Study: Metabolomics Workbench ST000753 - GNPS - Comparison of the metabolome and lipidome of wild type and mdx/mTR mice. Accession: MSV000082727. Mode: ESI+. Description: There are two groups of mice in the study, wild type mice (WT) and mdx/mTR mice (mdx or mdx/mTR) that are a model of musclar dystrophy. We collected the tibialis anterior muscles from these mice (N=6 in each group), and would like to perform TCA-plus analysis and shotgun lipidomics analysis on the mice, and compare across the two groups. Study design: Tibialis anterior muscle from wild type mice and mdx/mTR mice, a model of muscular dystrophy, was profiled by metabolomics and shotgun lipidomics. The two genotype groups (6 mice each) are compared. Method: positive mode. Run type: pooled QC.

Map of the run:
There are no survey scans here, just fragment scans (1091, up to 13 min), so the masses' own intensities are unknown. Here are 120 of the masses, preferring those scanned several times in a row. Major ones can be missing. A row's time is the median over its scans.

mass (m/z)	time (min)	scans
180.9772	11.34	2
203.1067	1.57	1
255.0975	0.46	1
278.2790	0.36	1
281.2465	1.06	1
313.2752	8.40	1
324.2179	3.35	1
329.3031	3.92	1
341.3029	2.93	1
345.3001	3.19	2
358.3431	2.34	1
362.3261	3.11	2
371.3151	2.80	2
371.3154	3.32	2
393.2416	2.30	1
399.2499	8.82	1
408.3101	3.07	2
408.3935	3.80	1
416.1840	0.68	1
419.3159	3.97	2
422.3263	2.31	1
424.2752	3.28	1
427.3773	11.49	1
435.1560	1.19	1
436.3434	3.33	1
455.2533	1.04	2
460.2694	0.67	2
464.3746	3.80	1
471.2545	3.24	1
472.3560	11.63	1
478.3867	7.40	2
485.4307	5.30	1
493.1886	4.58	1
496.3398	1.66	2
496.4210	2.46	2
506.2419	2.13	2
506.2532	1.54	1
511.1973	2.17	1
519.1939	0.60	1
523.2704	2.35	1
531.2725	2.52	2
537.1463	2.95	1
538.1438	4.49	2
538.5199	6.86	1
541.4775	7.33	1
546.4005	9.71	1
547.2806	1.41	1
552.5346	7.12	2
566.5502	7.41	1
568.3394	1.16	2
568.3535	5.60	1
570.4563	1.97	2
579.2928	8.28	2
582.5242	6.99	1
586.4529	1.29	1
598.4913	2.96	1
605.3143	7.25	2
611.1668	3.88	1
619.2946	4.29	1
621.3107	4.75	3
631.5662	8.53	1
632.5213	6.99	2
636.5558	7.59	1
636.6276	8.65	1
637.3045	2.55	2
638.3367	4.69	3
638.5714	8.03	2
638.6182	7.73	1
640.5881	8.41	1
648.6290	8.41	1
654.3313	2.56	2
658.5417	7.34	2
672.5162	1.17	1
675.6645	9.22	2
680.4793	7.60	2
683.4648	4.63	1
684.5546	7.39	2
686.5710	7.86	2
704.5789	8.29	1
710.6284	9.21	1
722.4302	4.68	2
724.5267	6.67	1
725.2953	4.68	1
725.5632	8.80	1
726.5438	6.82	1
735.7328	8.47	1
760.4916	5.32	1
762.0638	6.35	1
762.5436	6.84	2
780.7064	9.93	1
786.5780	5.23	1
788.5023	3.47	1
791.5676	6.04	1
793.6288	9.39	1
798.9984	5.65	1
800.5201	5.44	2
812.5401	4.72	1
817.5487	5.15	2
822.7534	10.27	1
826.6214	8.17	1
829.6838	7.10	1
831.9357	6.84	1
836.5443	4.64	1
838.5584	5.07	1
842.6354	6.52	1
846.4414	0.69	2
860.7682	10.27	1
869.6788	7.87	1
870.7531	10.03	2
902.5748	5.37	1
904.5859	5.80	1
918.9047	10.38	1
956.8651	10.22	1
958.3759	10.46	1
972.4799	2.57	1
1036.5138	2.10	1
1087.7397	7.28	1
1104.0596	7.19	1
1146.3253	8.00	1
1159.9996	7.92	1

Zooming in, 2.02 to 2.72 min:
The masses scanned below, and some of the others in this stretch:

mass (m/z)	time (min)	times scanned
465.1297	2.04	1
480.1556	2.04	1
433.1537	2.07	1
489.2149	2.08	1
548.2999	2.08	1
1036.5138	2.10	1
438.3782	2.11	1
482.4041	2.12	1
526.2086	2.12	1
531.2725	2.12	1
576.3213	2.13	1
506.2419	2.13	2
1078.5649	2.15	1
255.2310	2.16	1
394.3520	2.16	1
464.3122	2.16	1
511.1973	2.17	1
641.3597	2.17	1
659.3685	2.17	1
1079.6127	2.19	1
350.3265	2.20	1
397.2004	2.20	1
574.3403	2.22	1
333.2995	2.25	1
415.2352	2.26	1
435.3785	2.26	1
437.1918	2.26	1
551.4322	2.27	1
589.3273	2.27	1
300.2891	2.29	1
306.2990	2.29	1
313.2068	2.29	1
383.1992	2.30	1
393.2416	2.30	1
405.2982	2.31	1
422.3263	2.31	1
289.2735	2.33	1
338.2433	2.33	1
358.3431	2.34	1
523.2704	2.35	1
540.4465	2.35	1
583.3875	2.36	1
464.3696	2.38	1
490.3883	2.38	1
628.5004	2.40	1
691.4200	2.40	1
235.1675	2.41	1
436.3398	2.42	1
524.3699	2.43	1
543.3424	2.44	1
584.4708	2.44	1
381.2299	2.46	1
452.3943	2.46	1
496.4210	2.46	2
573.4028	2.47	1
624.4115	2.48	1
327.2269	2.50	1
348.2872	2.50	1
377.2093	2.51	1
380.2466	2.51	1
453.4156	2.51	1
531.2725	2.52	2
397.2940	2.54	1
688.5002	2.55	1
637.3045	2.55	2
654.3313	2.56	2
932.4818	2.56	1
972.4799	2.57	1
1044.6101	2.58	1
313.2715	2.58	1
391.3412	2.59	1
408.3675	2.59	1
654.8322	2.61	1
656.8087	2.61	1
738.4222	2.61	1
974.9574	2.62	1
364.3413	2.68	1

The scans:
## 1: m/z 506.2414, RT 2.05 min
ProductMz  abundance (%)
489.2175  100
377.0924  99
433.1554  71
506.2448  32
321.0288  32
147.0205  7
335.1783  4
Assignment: Likely formula C23H38O7P2 ([M+NH4]+, ion C23H42NO7P2+).
Assigned peaks: 147.0205 = C5H8O3P+; 321.0288 = C11H15O7P2+ (loss of C12H27N); 377.0924 = C15H23O7P2+ (loss of C8H19N); 433.1554 = C19H31O7P2+ (loss of C4H11N); 489.2175 = C23H39O7P2+ (loss of NH3); 506.2448 = C23H42NO7P2+ (precursor)
Chance of each structure for C23H38O7P2 [M+NH4]+: CC(C)(C)c1cc(C(C)(C)C)c(OP2OCC3(CO2)COP(=O)(O)OC3)c(C(C)(C)C)c1 (in silico), p=18%; other, p=82%

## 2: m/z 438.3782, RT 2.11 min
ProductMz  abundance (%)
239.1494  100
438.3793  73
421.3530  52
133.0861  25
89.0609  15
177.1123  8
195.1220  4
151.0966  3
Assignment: Likely formula C23H48O6 ([M+NH4]+, ion C23H52NO6+). Likely class: Organooxygen compounds.
Assigned peaks: 239.1494 = C10H23O6+ (loss of C13H29N); 421.3530 = C23H49O6+ (loss of NH3); 438.3793 = C23H52NO6+ (precursor)
Chance of each structure for C23H48O6 [M+NH4]+: 2-[2-[2-[2-(2-tridecoxyethoxy)ethoxy]ethoxy]ethoxy]ethanol, CCCCCCCCCCCCCOCCOCCOCCOCCOCCO, p=20%; CCCCCCCCCCCC(C)OCCOCCOCCOCCOCCO (in silico), p=8%; CC(C)CC(C)CCCC(C)CCOCCOCCOCCOCCOCCO, p=3%; other, p=69%

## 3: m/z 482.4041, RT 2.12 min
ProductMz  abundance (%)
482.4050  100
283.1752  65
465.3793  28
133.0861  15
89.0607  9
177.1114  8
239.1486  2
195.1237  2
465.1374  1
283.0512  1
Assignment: Likely formula C25H52O7 ([M+NH4]+, ion C25H56NO7+). Likely class: Organooxygen compounds.
Assigned peaks: 283.1752 = C12H27O7+ (loss of C13H29N); 465.3793 = C25H53O7+ (loss of NH3); 482.4050 = C25H56NO7+ (precursor)
Chance of each structure for C25H52O7 [M+NH4]+: CCCCCCCCCCCCCOCCOCCOCCOCCOCCOCCO, p=22%; CCCCCCCCCCCC(C)OCCOCCOCCOCCOCCOCCO (in silico), p=10%; other, p=68%

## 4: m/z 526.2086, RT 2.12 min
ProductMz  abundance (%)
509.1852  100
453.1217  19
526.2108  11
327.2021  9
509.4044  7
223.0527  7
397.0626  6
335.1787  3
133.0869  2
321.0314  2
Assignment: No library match. Candidate ion formulas, none certain: C28H33ClN3O5+ 0.14. Losses from the precursor: NH3 to 509.1852.

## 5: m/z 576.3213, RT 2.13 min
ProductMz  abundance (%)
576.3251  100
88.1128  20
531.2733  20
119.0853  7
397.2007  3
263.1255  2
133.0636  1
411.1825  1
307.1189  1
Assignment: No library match. Formula: undetermined. Low-mass fragments fit 119.0853 C9H11+, 88.1128 C5H14N+.

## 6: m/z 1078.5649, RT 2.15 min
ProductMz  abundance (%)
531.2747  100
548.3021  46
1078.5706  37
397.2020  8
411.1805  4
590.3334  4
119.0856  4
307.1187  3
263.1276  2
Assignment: Tentative composition C66H80NO12+. Another ion of the same compound would help confirm this. Much of the strong signal is not assigned to this ion.

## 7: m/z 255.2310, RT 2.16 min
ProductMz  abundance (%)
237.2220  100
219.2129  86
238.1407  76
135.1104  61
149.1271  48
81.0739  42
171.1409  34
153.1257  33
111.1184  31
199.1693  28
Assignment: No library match. Formula: undetermined. Losses from the precursor: H2O to 237.2220, C4H8 to 199.1693.

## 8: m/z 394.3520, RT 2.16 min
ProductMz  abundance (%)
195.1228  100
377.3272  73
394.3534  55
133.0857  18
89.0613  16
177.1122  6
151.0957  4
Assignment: Likely formula C21H44O5 ([M+NH4]+, ion C21H48NO5+).
Assigned peaks: 151.0957 = C6H15O4+; 195.1228 = C8H19O5+ (loss of C13H29N); 377.3272 = C21H45O5+ (loss of NH3); 394.3534 = C21H48NO5+ (precursor)
Chance of each structure for C21H44O5 [M+NH4]+: 2-[2-[2-(2-tridecoxyethoxy)ethoxy]ethoxy]ethanol, CCCCCCCCCCCCCOCCOCCOCCOCCO, p=26%; 2-[2-[2-[2-(11-methyldodecoxy)ethoxy]ethoxy]ethoxy]ethanol, CC(C)CCCCCCCCCCOCCOCCOCCOCCO, p=3%; other, p=71%

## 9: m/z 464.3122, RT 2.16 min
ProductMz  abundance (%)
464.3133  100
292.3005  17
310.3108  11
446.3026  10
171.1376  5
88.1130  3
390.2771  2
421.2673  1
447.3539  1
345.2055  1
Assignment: Lipid LPE O-18:2 (C23H46NO6P, [M+H]+); chains and positions are not fixed.
Assigned peaks: 88.1130 = C5H14N+; 171.1376 = C10H19O2+; 292.3005 = C20H38N+ (loss of C3H9O6P); 310.3108 = C20H40NO+ (loss of C3H7O5P); 390.2771 = C20H41NO4P+ (loss of C3H6O2); 446.3026 = C23H45NO5P+ (loss of H2O); 464.3133 = C23H47NO6P+ (precursor)

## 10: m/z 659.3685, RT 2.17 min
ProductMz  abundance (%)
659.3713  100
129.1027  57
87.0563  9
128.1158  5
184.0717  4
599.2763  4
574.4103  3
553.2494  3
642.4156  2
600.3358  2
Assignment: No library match. Formula: undetermined. Low-mass fragments fit 129.1027 C6H13N2O+, 87.0563 C3H7N2O+.

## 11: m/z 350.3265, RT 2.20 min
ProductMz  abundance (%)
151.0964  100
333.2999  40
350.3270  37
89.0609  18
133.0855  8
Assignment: Tentatively 2-[2-(2-tridecoxyethoxy)ethoxy]ethanol, CCCCCCCCCCCCCOCCOCCOCCO or a related isomer (C19H40O4, [M+NH4]+). Likely class: Organooxygen compounds.
Assigned peaks: 151.0964 = C6H15O4+ (loss of C13H29N); 333.2999 = C19H41O4+ (loss of NH3); 350.3270 = C19H44NO4+ (precursor)

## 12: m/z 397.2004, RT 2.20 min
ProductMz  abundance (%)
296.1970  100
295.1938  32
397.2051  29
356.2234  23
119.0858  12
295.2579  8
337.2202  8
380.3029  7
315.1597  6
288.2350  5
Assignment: Tentative composition C24H29O5+. This scan alone may not settle the call. Much of the strong signal is not assigned to this ion.

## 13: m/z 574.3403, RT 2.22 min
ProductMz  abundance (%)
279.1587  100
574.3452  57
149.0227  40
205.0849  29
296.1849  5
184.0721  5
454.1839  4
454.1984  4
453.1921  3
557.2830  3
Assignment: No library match. Candidate ion formulas, none certain: C29H52NO8S+ 0.12.

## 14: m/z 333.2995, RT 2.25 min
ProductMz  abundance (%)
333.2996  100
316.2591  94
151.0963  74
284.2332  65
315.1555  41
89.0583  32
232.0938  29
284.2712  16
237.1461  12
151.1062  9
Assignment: Appears at about the same time as scan 11, and together they fit one molecule, C19H40O4, as [M+NH4]+ there and [M+H]+ here. The ion is then C19H41O4+.

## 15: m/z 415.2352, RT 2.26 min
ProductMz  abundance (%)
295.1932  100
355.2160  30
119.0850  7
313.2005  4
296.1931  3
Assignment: Ion C18H39O8S+; neutral C18H38O8S, RDBE 0; structure open.
Assigned peaks: 119.0850 = C9H11+; 295.1932 = C14H31O4S+ (loss of C4H8O4); 313.2005 = C17H29O5+; 355.2160 = C16H35O6S+ (loss of C2H4O2)

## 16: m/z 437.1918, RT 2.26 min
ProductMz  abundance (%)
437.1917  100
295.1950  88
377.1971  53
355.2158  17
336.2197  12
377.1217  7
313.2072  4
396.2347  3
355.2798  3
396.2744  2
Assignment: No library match. Candidate ion formulas, none certain: C22H33N2O3S2+ 0.13.

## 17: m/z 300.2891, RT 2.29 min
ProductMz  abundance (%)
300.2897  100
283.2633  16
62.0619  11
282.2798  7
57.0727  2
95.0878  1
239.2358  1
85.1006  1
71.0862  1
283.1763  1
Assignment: Likely formula C18H37NO2 ([M+H]+, ion C18H38NO2+). Likely class: Organonitrogen compounds.
Assigned peaks: 71.0862 = C5H11+; 85.1006 = C6H13+; 239.2358 = C16H31O+ (loss of C2H7NO); 282.2798 = C18H36NO+ (loss of H2O); 283.2633 = C18H35O2+ (loss of NH3); 300.2897 = C18H38NO2+ (precursor)

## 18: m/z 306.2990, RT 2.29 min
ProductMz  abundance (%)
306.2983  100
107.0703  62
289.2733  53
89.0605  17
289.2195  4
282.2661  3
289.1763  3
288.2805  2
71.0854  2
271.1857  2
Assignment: Likely formula C17H36O3 ([M+NH4]+, ion C17H40NO3+).
Assigned peaks: 107.0703 = C4H11O3+ (loss of C13H29N); 289.2733 = C17H37O3+ (loss of NH3); 306.2983 = C17H40NO3+ (precursor)
Chance of each structure for C17H36O3 [M+NH4]+: 2-(2-tridecoxyethoxy)ethanol, CCCCCCCCCCCCCOCCOCCO, p=44%; 2-[2-(11-methyldodecoxy)ethoxy]ethanol, CC(C)CCCCCCCCCCOCCOCCO, p=3%; other, p=53%

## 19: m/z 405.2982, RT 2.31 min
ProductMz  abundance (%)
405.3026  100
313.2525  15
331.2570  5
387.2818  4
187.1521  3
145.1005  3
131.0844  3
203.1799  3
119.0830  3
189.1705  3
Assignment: A weak lead: MG 22:5, C25H40O4, [M+H]+.

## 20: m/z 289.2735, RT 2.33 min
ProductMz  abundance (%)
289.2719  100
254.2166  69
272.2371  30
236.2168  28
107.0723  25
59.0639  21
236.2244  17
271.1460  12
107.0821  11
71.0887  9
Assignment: Elutes with scan 18, and together they fit one molecule, C17H36O3, as [M+NH4]+ there and [M+H]+ here. That would make the ion C17H37O3+.

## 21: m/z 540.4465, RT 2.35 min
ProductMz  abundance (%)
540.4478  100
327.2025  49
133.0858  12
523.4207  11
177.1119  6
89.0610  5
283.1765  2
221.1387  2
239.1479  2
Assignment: Likely formula C28H58O8 ([M+NH4]+, ion C28H62NO8+).
Assigned peaks: 327.2025 = C14H31O8+; 523.4207 = C28H59O8+ (loss of NH3); 540.4478 = C28H62NO8+ (precursor)
Chance of each structure for C28H58O8 [M+NH4]+: CCCCCCCCCCCCCCOCCOCCOCCOCCOCCOCCOCCO, p=26%; CCCCCCCCCCCCC(C)OCCOCCOCCOCCOCCOCCOCCO (in silico), p=6%; other, p=68%

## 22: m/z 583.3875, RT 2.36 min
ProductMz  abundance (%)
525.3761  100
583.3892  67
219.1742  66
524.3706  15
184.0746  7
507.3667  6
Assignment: Tentative composition C33H51N4O5+.

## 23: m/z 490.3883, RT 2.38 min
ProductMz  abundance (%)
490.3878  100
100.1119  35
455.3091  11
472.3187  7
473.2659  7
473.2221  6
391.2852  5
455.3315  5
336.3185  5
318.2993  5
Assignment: Tentative composition C30H52NO4+.

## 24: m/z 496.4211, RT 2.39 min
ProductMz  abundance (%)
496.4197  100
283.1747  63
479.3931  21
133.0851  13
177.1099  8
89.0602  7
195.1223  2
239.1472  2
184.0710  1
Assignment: Likely formula C26H54O7 ([M+NH4]+, ion C26H58NO7+). Likely class: Organooxygen compounds.
Assigned peaks: 283.1747 = C12H27O7+; 479.3931 = C26H55O7+ (loss of NH3); 496.4197 = C26H58NO7+ (precursor)

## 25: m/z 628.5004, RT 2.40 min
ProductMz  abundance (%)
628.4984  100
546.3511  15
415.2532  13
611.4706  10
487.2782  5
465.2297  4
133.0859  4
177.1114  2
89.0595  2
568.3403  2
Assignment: Likely formula C32H66O10 ([M+NH4]+, ion C32H70NO10+). Likely class: Organooxygen compounds.
Assigned peaks: 89.0595 = C4H9O2+; 133.0859 = C6H13O3+; 177.1114 = C8H17O4+; 415.2532 = C18H39O10+; 611.4706 = C32H67O10+ (loss of NH3); 628.4984 = C32H70NO10+ (precursor)
Chance of each structure for C32H66O10 [M+NH4]+: CCCCCCCCCCCCCCOCCOCCOCCOCCOCCOCCOCCOCCOCCO, p=44%; CCCCCCCCCCCCC(C)OCCOCCOCCOCCOCCOCCOCCOCCOCCO (in silico), p=3%; other, p=53%

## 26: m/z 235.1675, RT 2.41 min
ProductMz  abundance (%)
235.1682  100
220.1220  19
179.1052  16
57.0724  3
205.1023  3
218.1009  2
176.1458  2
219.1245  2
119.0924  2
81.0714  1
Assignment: Tentative composition C15H23O2+. The call may need more than this one scan.

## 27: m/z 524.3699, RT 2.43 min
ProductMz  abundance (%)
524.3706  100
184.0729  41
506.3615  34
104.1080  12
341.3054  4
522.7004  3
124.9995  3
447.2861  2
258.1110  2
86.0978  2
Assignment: LPC 18:0, C26H54NO7P, [M+H]+; lysophosphatidylcholine by its class-specific fragments.
Assigned peaks: 104.1080 = C5H14NO+; 124.9995 = C2H6O4P+; 184.0729 = C5H15NO4P+; 341.3054 = C21H41O3+ (loss of C5H14NO4P); 447.2861 = C23H44O6P+; 506.3615 = C26H53NO6P+ (loss of H2O); 524.3706 = C26H55NO7P+ (precursor)

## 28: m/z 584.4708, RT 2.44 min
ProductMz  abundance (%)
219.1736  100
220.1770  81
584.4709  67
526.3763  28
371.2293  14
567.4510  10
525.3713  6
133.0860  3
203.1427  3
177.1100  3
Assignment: Tentatively CCCCCCCCCCCCCCOCCOCCOCCOCCOCCOCCOCCOCCO or a related isomer (C30H62O9, [M+NH4]+).

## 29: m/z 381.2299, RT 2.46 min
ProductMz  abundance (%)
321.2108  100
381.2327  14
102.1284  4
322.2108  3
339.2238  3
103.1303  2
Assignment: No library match. Candidate ion formulas, none certain: C21H34ClN2O2+ 0.08. Losses from the precursor: C2H4O2 to 321.2108.

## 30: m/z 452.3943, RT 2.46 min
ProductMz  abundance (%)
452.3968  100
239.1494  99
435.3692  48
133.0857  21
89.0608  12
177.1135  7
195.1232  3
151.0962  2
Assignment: Likely formula C24H50O6 ([M+NH4]+, ion C24H54NO6+). Likely class: Organooxygen compounds.
Assigned peaks: 239.1494 = C10H23O6+; 435.3692 = C24H51O6+ (loss of NH3); 452.3968 = C24H54NO6+ (precursor)
Chance of each structure for C24H50O6 [M+NH4]+: CCCCCCCCCCCCCCOCCOCCOCCOCCOCCO, p=43%; CCCCCCCCCCCCC(C)OCCOCCOCCOCCOCCO (in silico), p=5%; other, p=52%

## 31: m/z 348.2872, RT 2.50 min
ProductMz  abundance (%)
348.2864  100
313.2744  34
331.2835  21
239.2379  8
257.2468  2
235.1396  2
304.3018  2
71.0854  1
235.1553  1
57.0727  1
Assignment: Tentative composition C20H39NNaO2+. Another ion of the same compound would help confirm this.
Assigned peaks: 239.2379 = C16H31O+ (loss of C4H8NNaO); 257.2468 = C16H33O2+ (loss of C4H6NNa); 348.2864 = C20H39NNaO2+ (precursor)

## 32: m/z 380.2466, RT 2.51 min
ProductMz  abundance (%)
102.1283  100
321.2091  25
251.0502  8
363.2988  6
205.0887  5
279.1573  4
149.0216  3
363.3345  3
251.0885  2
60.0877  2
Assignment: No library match. Candidate ion formulas, none certain: C18H38NO5S+ 0.34. Low-mass fragments fit 102.1283 C6H16N+.

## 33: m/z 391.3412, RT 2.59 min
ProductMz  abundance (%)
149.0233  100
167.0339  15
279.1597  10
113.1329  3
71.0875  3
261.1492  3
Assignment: The ion is C22H47O5+. Another ion of the same compound would help confirm this.

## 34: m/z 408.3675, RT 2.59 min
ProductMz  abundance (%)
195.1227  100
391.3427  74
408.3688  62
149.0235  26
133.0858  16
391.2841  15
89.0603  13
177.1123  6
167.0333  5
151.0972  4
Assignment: Likely formula C22H46O5 ([M+NH4]+, ion C22H50NO5+). Likely class: Organooxygen compounds.
Assigned peaks: 195.1227 = C8H19O5+; 391.3427 = C22H47O5+ (loss of NH3); 408.3688 = C22H50NO5+ (precursor)
Chance of each structure for C22H46O5 [M+NH4]+: 2-[2-[2-(2-tetradecoxyethoxy)ethoxy]ethoxy]ethanol, CCCCCCCCCCCCCCOCCOCCOCCOCCO, p=50%; other, p=50%

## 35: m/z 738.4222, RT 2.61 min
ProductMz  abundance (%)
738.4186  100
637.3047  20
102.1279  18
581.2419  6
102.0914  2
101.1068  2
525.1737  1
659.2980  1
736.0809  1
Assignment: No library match. Candidate ion formulas, none certain: C42H60NO10+ 0.20. Low-mass fragments fit 102.1279 C6H16N+, 101.1068 C5H13N2+.

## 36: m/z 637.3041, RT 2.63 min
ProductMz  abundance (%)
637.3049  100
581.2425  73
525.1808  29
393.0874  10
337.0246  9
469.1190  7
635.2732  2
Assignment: Tentative composition C33H51O8P2+. Another ion of the same compound would help confirm this.
Assigned peaks: 393.0874 = C15H23O8P2+; 469.1190 = C21H27O8P2+ (loss of C12H24); 525.1808 = C25H35O8P2+ (loss of C8H16); 581.2425 = C29H43O8P2+ (loss of C4H8); 637.3049 = C33H51O8P2+ (precursor)

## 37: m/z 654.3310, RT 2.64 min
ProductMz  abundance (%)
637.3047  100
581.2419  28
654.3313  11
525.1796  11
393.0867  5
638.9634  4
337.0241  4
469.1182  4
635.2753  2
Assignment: Tentatively CC(C)(C)c1ccc(OP2(=O)OCC3(CO2)COP(=O)(Oc2ccc(C(C)(C)C)cc2C(C)(C)C)OC3)c(C(C)(C)C)c1 (C33H50O8P2, [M+NH4]+).
Assigned peaks: 393.0867 = C15H23O8P2+; 525.1796 = C25H35O8P2+ (loss of C8H19N); 581.2419 = C29H43O8P2+ (loss of C4H11N); 637.3047 = C33H51O8P2+ (loss of NH3); 654.3313 = C33H54NO8P2+ (precursor)
Chance of each structure for C33H50O8P2 [M+NH4]+: CC(C)(C)c1ccc(OP2(=O)OCC3(CO2)COP(=O)(Oc2ccc(C(C)(C)C)cc2C(C)(C)C)OC3)c(C(C)(C)C)c1, p=63%; other, p=37%

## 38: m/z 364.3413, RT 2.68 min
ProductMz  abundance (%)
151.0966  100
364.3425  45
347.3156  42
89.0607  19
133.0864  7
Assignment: [M+NH4]+ of C20H42O4; probably 2-[2-(2-tetradecoxyethoxy)ethoxy]ethanol, CCCCCCCCCCCCCCOCCOCCOCCO or a near isomer. Likely class: Organooxygen compounds.
Assigned peaks: 151.0966 = C6H15O4+; 347.3156 = C20H43O4+ (loss of NH3); 364.3425 = C20H46NO4+ (precursor)

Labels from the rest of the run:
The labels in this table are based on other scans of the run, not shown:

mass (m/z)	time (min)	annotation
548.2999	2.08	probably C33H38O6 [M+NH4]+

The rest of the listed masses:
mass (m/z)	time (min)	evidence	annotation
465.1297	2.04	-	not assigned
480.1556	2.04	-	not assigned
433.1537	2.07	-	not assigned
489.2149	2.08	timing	probably [M+H]+ of the molecule that gives 506.2419 (C23H38O7P2)
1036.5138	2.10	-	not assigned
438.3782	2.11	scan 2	probably C23H48O6 [M+NH4]+, in a PEG-type series, so probably a contaminant
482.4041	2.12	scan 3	probably C25H52O7 [M+NH4]+, in a PEG-type series, so probably a contaminant
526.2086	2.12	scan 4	not assigned
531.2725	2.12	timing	probably [M+H]+ of the molecule that gives 548.2999 (C33H38O6)
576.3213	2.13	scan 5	not assigned
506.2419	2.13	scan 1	probably C23H38O7P2 [M+NH4]+
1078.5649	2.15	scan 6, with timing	probably [2M+NH4]+ of the molecule that gives 548.2999 (C33H38O6)
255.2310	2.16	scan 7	not assigned
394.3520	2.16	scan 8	probably C21H44O5 [M+NH4]+, in a PEG-type series, so probably a contaminant
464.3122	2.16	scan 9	LPE O-18:2, C23H46NO6P [M+H]+
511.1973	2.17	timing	probably [M+Na]+ of the molecule that gives 506.2419 (C23H38O7P2)
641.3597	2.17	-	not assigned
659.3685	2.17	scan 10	not assigned
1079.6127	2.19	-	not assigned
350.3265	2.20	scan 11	tentatively 2-[2-(2-tridecoxyethoxy)ethoxy]ethanol or an isomer, C19H40O4 [M+NH4]+, usually a lab contaminant
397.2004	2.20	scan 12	tentatively C24H29O5+ (the spectrum may be mixed)
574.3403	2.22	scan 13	not assigned
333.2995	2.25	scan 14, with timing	probably [M+H]+ of the molecule that gives 350.3265 (tentatively 2-[2-(2-tridecoxyethoxy)ethoxy]ethanol or an isomer), usually a lab contaminant
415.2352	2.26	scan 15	C18H39O8S+
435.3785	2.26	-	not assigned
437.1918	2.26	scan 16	not assigned
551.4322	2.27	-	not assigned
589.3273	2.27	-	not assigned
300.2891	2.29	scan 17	probably C18H37NO2 [M+H]+
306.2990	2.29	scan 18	probably C17H36O3 [M+NH4]+, in a PEG-type series, so probably a contaminant
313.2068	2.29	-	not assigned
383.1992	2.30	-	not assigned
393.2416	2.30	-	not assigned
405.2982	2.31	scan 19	tentatively MG 22:5, C25H40O4 [M+H]+
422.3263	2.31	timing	probably [M+NH4]+ of the molecule that gives 405.2982 (tentatively MG 22:5)
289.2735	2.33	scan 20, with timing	probably [M+H]+ of the molecule that gives 306.2990 (C17H36O3), in a PEG-type series, so probably a contaminant
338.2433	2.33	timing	probably [M+K]+ of the molecule that gives 300.2891 (C18H37NO2)
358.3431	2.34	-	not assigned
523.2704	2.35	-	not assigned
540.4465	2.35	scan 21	probably C28H58O8 [M+NH4]+, in a PEG-type series, so probably a contaminant
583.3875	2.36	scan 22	tentatively C33H51N4O5+
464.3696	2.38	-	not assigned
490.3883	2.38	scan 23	tentatively C30H52NO4+
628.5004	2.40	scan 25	probably C32H66O10 [M+NH4]+, in a PEG-type series, so probably a contaminant
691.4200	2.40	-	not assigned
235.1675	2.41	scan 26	tentatively C15H23O2+
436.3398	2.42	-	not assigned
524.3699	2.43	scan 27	LPC 18:0, C26H54NO7P [M+H]+
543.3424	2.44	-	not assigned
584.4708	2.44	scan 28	tentatively CCCCCCCCCCCCCCOCCOCCOCCOCCOCCOCCOCCOCCO or an isomer, C30H62O9 [M+NH4]+, usually a lab contaminant
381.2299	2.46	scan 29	not assigned
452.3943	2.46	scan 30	probably C24H50O6 [M+NH4]+, in a PEG-type series, so probably a contaminant
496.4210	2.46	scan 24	probably C26H54O7 [M+NH4]+, in a PEG-type series, so probably a contaminant
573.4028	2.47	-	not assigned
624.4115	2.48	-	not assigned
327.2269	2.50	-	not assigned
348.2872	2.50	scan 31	tentatively C20H39NNaO2+
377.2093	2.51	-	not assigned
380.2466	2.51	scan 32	not assigned
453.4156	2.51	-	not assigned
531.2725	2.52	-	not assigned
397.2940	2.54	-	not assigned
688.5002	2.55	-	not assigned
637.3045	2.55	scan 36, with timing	probably [M+H]+ of the molecule that gives 654.3313 (C33H50O8P2), usually a lab contaminant
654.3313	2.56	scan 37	tentatively CC(C)(C)c1ccc(OP2(=O)OCC3(CO2)COP(=O)(Oc2ccc(C(C)(C)C)cc2C(C)(C)C)OC3)c(C(C)(C)C)c1, C33H50O8P2 [M+NH4]+, usually a lab contaminant
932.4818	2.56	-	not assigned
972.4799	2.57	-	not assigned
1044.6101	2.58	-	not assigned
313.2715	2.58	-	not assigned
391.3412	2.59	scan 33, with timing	probably [M+H]+ of the molecule that gives 408.3675 (C22H46O5), in a PEG-type series, so probably a contaminant
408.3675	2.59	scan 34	probably C22H46O5 [M+NH4]+, in a PEG-type series, so probably a contaminant
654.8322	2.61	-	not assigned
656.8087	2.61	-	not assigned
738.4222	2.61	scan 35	not assigned
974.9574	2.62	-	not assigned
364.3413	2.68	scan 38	likely 2-[2-(2-tetradecoxyethoxy)ethoxy]ethanol or an isomer, C20H42O4 [M+NH4]+, usually a lab contaminant

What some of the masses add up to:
- At 2.08 min, 3 masses probably come from one molecule, C33H38O6: 548.2999 [M+NH4]+, 531.2725 [M+H]+ and 1078.5649 [2M+NH4]+.
- At 2.13 min, 3 masses probably come from one molecule, C23H38O7P2: 506.2419 [M+NH4]+, 489.2149 [M+H]+ and 511.1973 [M+Na]+.
- At 2.20 min, 2 masses probably come from one molecule, tentatively 2-[2-(2-tridecoxyethoxy)ethoxy]ethanol or an isomer (C19H40O4), usually a lab contaminant: 350.3265 [M+NH4]+ and 333.2995 [M+H]+.
- At 2.29 min, 2 masses probably come from one molecule, C18H37NO2: 300.2891 [M+H]+ and 338.2433 [M+K]+.
- At 2.29 min, 2 masses probably come from one molecule, C17H36O3, in a PEG-type series, so probably a contaminant: 306.2990 [M+NH4]+ and 289.2735 [M+H]+.
- At 2.31 min, 2 masses probably come from one molecule, tentatively MG 22:5 (C25H40O4): 405.2982 [M+H]+ and 422.3263 [M+NH4]+.
- At 2.56 min, 2 masses probably come from one molecule, tentatively CC(C)(C)c1ccc(OP2(=O)OCC3(CO2)COP(=O)(Oc2ccc(C(C)(C)C)cc2C(C)(C)C)OC3)c(C(C)(C)C)c1 (C33H50O8P2), usually a lab contaminant: 654.3313 [M+NH4]+ and 637.3045 [M+H]+.
- At 2.59 min, 2 masses probably come from one molecule, C22H46O5, in a PEG-type series, so probably a contaminant: 408.3675 [M+NH4]+ and 391.3412 [M+H]+.